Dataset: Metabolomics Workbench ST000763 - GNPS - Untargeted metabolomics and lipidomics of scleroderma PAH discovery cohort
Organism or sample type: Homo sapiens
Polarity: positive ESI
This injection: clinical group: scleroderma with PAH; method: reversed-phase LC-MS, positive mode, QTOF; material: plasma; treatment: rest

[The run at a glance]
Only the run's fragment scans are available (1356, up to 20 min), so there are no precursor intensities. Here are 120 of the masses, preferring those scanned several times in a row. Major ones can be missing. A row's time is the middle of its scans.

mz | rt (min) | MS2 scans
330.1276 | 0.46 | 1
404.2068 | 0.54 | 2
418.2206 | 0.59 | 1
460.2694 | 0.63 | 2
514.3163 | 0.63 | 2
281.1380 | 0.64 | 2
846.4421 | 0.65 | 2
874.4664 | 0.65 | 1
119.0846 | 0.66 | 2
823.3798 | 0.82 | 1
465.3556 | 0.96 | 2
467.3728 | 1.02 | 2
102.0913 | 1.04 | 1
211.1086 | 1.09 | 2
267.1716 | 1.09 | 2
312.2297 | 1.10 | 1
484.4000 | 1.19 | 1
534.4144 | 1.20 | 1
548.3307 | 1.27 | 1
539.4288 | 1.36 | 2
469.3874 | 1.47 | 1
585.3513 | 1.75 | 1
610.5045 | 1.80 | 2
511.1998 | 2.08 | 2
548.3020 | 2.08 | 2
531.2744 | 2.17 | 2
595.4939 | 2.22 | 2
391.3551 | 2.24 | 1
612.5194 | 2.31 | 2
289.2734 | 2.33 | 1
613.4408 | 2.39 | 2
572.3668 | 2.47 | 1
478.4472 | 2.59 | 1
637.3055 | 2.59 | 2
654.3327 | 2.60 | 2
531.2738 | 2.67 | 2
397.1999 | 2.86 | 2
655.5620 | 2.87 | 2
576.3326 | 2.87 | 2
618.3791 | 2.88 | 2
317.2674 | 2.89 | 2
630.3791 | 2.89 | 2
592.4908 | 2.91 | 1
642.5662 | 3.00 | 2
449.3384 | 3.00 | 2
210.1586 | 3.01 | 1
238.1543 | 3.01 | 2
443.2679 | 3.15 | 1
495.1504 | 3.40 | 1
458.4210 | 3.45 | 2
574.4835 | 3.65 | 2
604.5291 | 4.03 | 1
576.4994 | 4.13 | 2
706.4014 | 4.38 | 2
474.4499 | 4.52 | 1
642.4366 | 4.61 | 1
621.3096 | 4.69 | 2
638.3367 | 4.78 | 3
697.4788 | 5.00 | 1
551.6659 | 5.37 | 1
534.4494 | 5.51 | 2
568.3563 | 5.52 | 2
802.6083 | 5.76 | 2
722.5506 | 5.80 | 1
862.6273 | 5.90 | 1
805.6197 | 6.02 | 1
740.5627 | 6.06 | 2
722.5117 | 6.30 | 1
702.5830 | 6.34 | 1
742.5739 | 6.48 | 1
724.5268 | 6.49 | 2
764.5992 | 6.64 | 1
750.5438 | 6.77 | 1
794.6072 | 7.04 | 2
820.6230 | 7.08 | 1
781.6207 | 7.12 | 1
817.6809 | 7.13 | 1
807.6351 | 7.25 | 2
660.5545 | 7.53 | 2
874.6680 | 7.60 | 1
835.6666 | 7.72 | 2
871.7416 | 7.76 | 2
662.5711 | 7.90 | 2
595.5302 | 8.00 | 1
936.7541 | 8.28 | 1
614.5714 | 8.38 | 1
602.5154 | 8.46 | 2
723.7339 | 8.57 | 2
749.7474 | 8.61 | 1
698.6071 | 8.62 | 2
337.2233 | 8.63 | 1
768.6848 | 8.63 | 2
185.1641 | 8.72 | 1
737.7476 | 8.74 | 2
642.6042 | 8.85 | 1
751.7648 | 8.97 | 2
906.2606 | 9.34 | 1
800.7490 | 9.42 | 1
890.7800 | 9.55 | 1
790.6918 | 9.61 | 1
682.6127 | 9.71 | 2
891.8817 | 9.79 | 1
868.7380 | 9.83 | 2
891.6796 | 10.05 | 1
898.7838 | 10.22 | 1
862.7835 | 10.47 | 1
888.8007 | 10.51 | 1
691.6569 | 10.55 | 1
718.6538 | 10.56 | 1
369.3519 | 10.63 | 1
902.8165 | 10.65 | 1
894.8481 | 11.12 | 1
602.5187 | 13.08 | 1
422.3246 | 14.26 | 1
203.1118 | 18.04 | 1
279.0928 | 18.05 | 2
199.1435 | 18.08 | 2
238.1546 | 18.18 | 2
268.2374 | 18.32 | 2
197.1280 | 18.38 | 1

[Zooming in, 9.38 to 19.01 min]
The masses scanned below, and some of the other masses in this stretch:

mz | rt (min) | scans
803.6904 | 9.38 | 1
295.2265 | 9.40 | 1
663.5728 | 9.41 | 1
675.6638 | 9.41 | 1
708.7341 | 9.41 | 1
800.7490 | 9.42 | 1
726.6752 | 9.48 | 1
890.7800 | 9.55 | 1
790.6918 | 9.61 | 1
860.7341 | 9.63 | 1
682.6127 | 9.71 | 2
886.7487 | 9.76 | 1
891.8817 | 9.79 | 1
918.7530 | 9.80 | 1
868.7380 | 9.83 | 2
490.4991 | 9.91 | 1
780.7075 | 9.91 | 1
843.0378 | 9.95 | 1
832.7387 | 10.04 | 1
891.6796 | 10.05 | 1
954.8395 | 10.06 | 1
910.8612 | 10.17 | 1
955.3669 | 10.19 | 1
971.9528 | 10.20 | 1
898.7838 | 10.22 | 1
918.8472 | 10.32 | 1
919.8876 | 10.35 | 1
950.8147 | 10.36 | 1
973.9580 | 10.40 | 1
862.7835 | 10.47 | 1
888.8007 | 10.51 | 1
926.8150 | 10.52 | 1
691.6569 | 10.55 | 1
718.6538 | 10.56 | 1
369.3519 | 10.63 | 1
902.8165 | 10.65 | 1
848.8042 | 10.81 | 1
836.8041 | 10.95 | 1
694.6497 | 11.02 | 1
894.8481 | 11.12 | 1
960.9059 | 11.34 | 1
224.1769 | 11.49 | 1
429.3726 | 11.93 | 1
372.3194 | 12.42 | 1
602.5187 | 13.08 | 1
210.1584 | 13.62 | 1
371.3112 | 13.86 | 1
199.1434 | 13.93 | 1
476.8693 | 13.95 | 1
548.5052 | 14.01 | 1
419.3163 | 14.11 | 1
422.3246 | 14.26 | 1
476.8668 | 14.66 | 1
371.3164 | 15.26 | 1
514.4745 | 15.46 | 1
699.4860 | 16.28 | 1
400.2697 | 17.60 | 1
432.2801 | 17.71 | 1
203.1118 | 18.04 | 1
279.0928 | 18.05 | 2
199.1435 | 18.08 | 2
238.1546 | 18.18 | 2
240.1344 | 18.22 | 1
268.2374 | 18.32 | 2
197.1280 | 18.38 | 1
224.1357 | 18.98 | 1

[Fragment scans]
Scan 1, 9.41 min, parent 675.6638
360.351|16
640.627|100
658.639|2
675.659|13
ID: Ion formula probably C45H87O3+. Another ion of the same compound would help confirm this.

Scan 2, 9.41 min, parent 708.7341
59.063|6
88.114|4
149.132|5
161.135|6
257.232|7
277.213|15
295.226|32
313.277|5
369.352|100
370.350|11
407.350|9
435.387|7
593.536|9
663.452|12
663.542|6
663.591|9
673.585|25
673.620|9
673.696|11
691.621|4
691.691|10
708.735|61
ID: Neutral losses: H2O + NH3 to 673.696. Fragments with one fitting formula: 149.132 C11H17+.

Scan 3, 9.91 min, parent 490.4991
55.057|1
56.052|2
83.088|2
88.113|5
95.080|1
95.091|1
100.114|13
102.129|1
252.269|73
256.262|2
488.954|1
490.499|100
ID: Candidate ion formulas, none certain: C33H64NO+ 0.14.

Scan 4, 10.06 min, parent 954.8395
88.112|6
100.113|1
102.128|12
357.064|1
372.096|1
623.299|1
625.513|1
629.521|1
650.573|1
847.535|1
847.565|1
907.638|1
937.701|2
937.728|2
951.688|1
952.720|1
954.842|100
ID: Fragments with one fitting formula: 102.128 C6H16N+, 100.113 C6H14N+, 88.112 C5H14N+.

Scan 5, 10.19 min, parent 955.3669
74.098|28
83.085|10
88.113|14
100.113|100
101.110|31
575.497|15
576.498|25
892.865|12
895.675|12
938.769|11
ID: Fragments with one fitting formula: 100.113 C6H14N+, 88.113 C5H14N+, 83.085 C6H11+.

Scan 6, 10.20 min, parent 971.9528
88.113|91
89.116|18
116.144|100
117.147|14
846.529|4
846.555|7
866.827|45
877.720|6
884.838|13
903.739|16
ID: Fragments with one fitting formula: 116.144 C7H18N+, 88.113 C5H14N+.

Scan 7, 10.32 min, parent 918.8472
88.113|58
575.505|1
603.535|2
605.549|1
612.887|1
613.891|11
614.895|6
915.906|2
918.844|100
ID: Ion formula probably C58H112NO6+.

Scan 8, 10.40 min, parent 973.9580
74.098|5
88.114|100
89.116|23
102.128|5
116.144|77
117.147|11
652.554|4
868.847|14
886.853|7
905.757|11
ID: Fragments with one fitting formula: 116.144 C7H18N+, 102.128 C6H16N+.

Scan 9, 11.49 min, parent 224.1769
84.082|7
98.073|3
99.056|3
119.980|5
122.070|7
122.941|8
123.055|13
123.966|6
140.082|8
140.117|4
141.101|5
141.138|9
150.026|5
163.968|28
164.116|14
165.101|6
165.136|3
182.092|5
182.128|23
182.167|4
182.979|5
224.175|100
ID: Neutral losses: C2H2O to 182.167. Fragments with one fitting formula: 141.138 C8H17N2+, 99.056 C4H7N2O+.

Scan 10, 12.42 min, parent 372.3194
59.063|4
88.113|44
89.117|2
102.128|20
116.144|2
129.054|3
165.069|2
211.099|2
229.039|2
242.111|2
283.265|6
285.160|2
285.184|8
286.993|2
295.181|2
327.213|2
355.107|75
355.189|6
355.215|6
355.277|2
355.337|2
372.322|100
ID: Fragments with one fitting formula: 102.128 C6H16N+, 88.113 C5H14N+.

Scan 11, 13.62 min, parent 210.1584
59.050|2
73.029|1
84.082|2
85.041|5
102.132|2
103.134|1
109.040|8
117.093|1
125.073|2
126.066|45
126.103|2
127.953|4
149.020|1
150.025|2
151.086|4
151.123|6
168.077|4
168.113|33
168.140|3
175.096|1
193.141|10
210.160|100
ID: Ion formula probably C11H20N3O+. This spectrum alone may not be enough to confirm it. (p = 0.67).
Peak assignments:
59.050 C3H7O+ (loss of C8H13N3)
109.040 C5H5N2O+ (loss of C6H15N)
126.066 C5H8N3O+ (loss of C6H12)
126.103 C6H12N3+ (loss of C5H8O)
151.086 C8H11N2O+ (loss of C3H9N)
151.123 C9H15N2+ (loss of C2H5NO)
168.113 C8H14N3O+ (loss of C3H6)
210.160 C11H20N3O+ (precursor)

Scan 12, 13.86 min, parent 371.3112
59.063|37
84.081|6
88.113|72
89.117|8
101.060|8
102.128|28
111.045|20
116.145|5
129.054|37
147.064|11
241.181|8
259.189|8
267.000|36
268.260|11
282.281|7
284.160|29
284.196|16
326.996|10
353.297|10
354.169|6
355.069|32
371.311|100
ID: Fragments with one fitting formula: 102.128 C6H16N+, 88.113 C5H14N+, 84.081 C5H10N+.

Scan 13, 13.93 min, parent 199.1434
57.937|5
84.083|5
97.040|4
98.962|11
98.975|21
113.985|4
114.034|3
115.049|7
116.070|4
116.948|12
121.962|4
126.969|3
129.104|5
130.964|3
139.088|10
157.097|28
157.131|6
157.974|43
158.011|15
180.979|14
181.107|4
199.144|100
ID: Neutral losses: C3H6 to 157.097. Fragments with one fitting formula: 116.070 C5H10NO2+, 97.040 C4H5N2O+.

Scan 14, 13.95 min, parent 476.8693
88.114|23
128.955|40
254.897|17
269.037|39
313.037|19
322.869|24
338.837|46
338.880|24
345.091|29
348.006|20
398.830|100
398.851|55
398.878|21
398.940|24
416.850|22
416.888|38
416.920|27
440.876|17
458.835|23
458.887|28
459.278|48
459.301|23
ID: Likely inorganic or metal-containing ion. (p = 0.65)

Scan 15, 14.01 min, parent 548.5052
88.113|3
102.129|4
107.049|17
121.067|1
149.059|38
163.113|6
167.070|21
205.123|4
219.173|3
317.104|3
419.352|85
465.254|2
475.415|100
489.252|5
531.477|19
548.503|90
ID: [M+NH4]+ of C35H62O3; probably Irganox 1076, CCCCCCCCCCCCCCCCCCOC(=O)CCc1cc(C(C)(C)C)c(O)c(C(C)(C)C)c1 or a near isomer. (p = 0.87). Likely class: Fatty Acyls.
Ranked candidates for C35H62O3 [M+NH4]+:
Irganox 1076, CCCCCCCCCCCCCCCCCCOC(=O)CCc1cc(C(C)(C)C)c(O)c(C(C)(C)C)c1 43%
octadecyl 3-(2,3-ditert-butyl-4-hydroxyphenyl)propanoate, CCCCCCCCCCCCCCCCCCOC(=O)CCc1ccc(O)c(C(C)(C)C)c1C(C)(C)C 3%
none of these 54%
Peak assignments:
107.049 C7H7O+
149.059 C9H9O2+
163.113 C11H15O+
167.070 C9H11O3+
419.352 C27H47O3+ (loss of C8H19N)
475.415 C31H55O3+ (loss of C4H11N)
531.477 C35H63O3+ (loss of NH3)
548.503 C35H66NO3+ (precursor)

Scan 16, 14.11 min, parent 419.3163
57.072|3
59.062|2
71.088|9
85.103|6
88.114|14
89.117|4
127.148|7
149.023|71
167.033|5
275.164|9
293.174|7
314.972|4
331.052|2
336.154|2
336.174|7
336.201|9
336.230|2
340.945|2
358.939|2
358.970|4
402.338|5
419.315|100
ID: Ion C26H43O4+, likely [M+H]+ of C26H42O4; structure open. (p = 0.74). Likely class: Benzene and substituted derivatives.
Ranked candidates for C26H42O4 [M+H]+:
Diisononyl phthalate, CC(C)CCCCCCOC(=O)c1ccccc1C(=O)OCCCCCCC(C)C 11%
bis(4,6-dimethylheptyl) benzene-1,2-dicarboxylate, CC(C)CC(C)CCCOC(=O)c1ccccc1C(=O)OCCCC(C)CC(C)C 7%
Octyl decyl phthalate, CCCCCCCCCCOC(=O)c1ccccc1C(=O)OCCCCCCCC 4%
bis(4,5-dimethylheptyl) benzene-1,2-dicarboxylate, CCC(C)C(C)CCCOC(=O)c1ccccc1C(=O)OCCCC(C)C(C)CC 3%
bis(3,4,4-trimethylhexyl) benzene-1,2-dicarboxylate, CCC(C)(C)C(C)CCOC(=O)c1ccccc1C(=O)OCCC(C)C(C)(C)CC 3%
none of these 72%
Peak assignments:
127.148 C9H19+
149.023 C8H5O3+
167.033 C8H7O4+
275.164 C17H23O3+ (loss of C9H20O)
293.174 C17H25O4+ (loss of C9H18)
419.315 C26H43O4+ (precursor)

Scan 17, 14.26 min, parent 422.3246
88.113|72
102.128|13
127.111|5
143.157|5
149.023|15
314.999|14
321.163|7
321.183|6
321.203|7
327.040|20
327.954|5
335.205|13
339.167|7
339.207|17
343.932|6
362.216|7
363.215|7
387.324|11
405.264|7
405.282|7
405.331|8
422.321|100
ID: Fragments with one fitting formula: 102.128 C6H16N+, 88.113 C5H14N+.

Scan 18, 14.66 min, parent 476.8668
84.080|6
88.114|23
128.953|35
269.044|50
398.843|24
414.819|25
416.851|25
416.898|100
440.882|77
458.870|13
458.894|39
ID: Likely inorganic or metal-containing ion. (p = 0.65)

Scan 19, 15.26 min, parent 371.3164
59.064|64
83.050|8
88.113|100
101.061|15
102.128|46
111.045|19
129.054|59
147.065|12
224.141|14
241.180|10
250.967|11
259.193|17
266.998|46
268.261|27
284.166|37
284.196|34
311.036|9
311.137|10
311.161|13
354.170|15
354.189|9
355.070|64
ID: Ion formula probably C22H43O4+. A better scan would help confirm this.

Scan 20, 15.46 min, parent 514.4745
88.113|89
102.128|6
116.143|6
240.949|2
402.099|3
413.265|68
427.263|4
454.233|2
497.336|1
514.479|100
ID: Fragments with one fitting formula: 116.143 C7H18N+, 102.128 C6H16N+.

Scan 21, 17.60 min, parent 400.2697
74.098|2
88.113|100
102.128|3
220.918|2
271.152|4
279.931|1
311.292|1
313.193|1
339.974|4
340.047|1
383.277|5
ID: Candidate ion formulas, none certain: C21H38NO6+ 0.45. Fragments with one fitting formula: 88.113 C5H14N+.

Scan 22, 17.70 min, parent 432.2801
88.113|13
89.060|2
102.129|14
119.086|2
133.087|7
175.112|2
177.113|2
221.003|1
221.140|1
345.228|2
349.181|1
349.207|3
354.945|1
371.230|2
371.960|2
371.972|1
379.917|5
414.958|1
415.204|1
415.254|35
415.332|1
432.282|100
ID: Ion formula probably C18H42NO10+. This spectrum alone may not be enough to confirm it. (p = 0.61).
Peak assignments:
89.060 C4H9O2+
119.086 C9H11+
133.087 C6H13O3+
175.112 C12H15O+
177.113 C8H17O4+
371.230 C16H35O9+ (loss of C2H7NO)
415.254 C18H39O10+ (loss of NH3)
432.282 C18H42NO10+ (precursor)

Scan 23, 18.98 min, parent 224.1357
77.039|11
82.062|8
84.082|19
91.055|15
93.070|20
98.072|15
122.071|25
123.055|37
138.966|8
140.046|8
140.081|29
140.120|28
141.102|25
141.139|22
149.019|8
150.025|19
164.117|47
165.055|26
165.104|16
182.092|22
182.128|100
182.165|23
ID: Fragments with one fitting formula: 141.139 C8H17N2+, 84.082 C5H10N+. Often a marker: 84.082 (lysine or pipecolate immonium); isomers are possible.

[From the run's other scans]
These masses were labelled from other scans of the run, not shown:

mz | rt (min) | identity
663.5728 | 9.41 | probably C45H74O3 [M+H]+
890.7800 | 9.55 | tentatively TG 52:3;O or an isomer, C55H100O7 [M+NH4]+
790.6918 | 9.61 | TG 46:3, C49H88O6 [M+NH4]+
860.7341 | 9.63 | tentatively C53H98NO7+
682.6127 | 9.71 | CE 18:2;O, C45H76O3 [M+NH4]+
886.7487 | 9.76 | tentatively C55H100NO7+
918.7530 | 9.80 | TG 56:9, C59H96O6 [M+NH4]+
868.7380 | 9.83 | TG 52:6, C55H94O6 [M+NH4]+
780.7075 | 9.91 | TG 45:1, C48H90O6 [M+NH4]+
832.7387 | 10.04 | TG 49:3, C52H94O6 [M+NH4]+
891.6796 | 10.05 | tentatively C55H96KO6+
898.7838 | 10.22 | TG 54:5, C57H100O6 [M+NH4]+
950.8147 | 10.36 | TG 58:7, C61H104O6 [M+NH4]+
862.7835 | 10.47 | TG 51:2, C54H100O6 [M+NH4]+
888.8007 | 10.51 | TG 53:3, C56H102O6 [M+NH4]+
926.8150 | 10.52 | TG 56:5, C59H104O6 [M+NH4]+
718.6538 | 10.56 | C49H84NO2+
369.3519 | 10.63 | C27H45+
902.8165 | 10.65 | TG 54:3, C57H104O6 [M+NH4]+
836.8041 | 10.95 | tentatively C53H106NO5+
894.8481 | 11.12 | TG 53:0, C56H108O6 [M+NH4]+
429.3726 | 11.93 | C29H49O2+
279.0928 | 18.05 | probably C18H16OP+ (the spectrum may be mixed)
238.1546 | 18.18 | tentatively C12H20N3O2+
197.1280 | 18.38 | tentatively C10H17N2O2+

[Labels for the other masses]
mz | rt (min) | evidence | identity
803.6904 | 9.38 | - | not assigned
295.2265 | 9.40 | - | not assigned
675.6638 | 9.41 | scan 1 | tentatively C45H87O3+
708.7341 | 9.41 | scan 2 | not assigned
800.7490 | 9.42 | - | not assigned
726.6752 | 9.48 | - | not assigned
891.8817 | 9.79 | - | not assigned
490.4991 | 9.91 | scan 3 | not assigned
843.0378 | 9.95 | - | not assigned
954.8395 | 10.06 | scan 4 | not assigned
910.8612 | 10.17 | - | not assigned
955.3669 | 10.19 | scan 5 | not assigned
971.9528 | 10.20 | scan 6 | not assigned
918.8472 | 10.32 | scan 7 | tentatively C58H112NO6+
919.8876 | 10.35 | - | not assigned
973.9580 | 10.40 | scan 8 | not assigned
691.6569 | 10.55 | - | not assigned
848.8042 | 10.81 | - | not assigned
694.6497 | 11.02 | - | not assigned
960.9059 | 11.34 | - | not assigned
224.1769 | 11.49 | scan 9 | not assigned
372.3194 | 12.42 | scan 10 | not assigned
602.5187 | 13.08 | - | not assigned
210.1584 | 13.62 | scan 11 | tentatively C11H20N3O+
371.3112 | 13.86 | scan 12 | not assigned
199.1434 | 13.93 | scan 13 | not assigned
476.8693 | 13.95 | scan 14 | probably an inorganic or metal-containing ion
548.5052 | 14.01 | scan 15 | likely Irganox 1076 or an isomer, C35H62O3 [M+NH4]+, usually a lab contaminant
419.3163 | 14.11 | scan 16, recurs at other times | probably C26H42O4 [M+H]+ (perhaps background, or a peak's tail)
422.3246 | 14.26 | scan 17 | not assigned
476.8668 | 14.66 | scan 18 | probably an inorganic or metal-containing ion
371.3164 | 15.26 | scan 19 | tentatively C22H43O4+
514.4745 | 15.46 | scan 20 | not assigned
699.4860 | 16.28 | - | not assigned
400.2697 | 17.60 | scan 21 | not assigned
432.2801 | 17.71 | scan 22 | tentatively C18H42NO10+
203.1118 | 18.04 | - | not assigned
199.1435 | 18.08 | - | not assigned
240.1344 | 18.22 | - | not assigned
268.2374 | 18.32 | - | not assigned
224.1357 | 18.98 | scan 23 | not assigned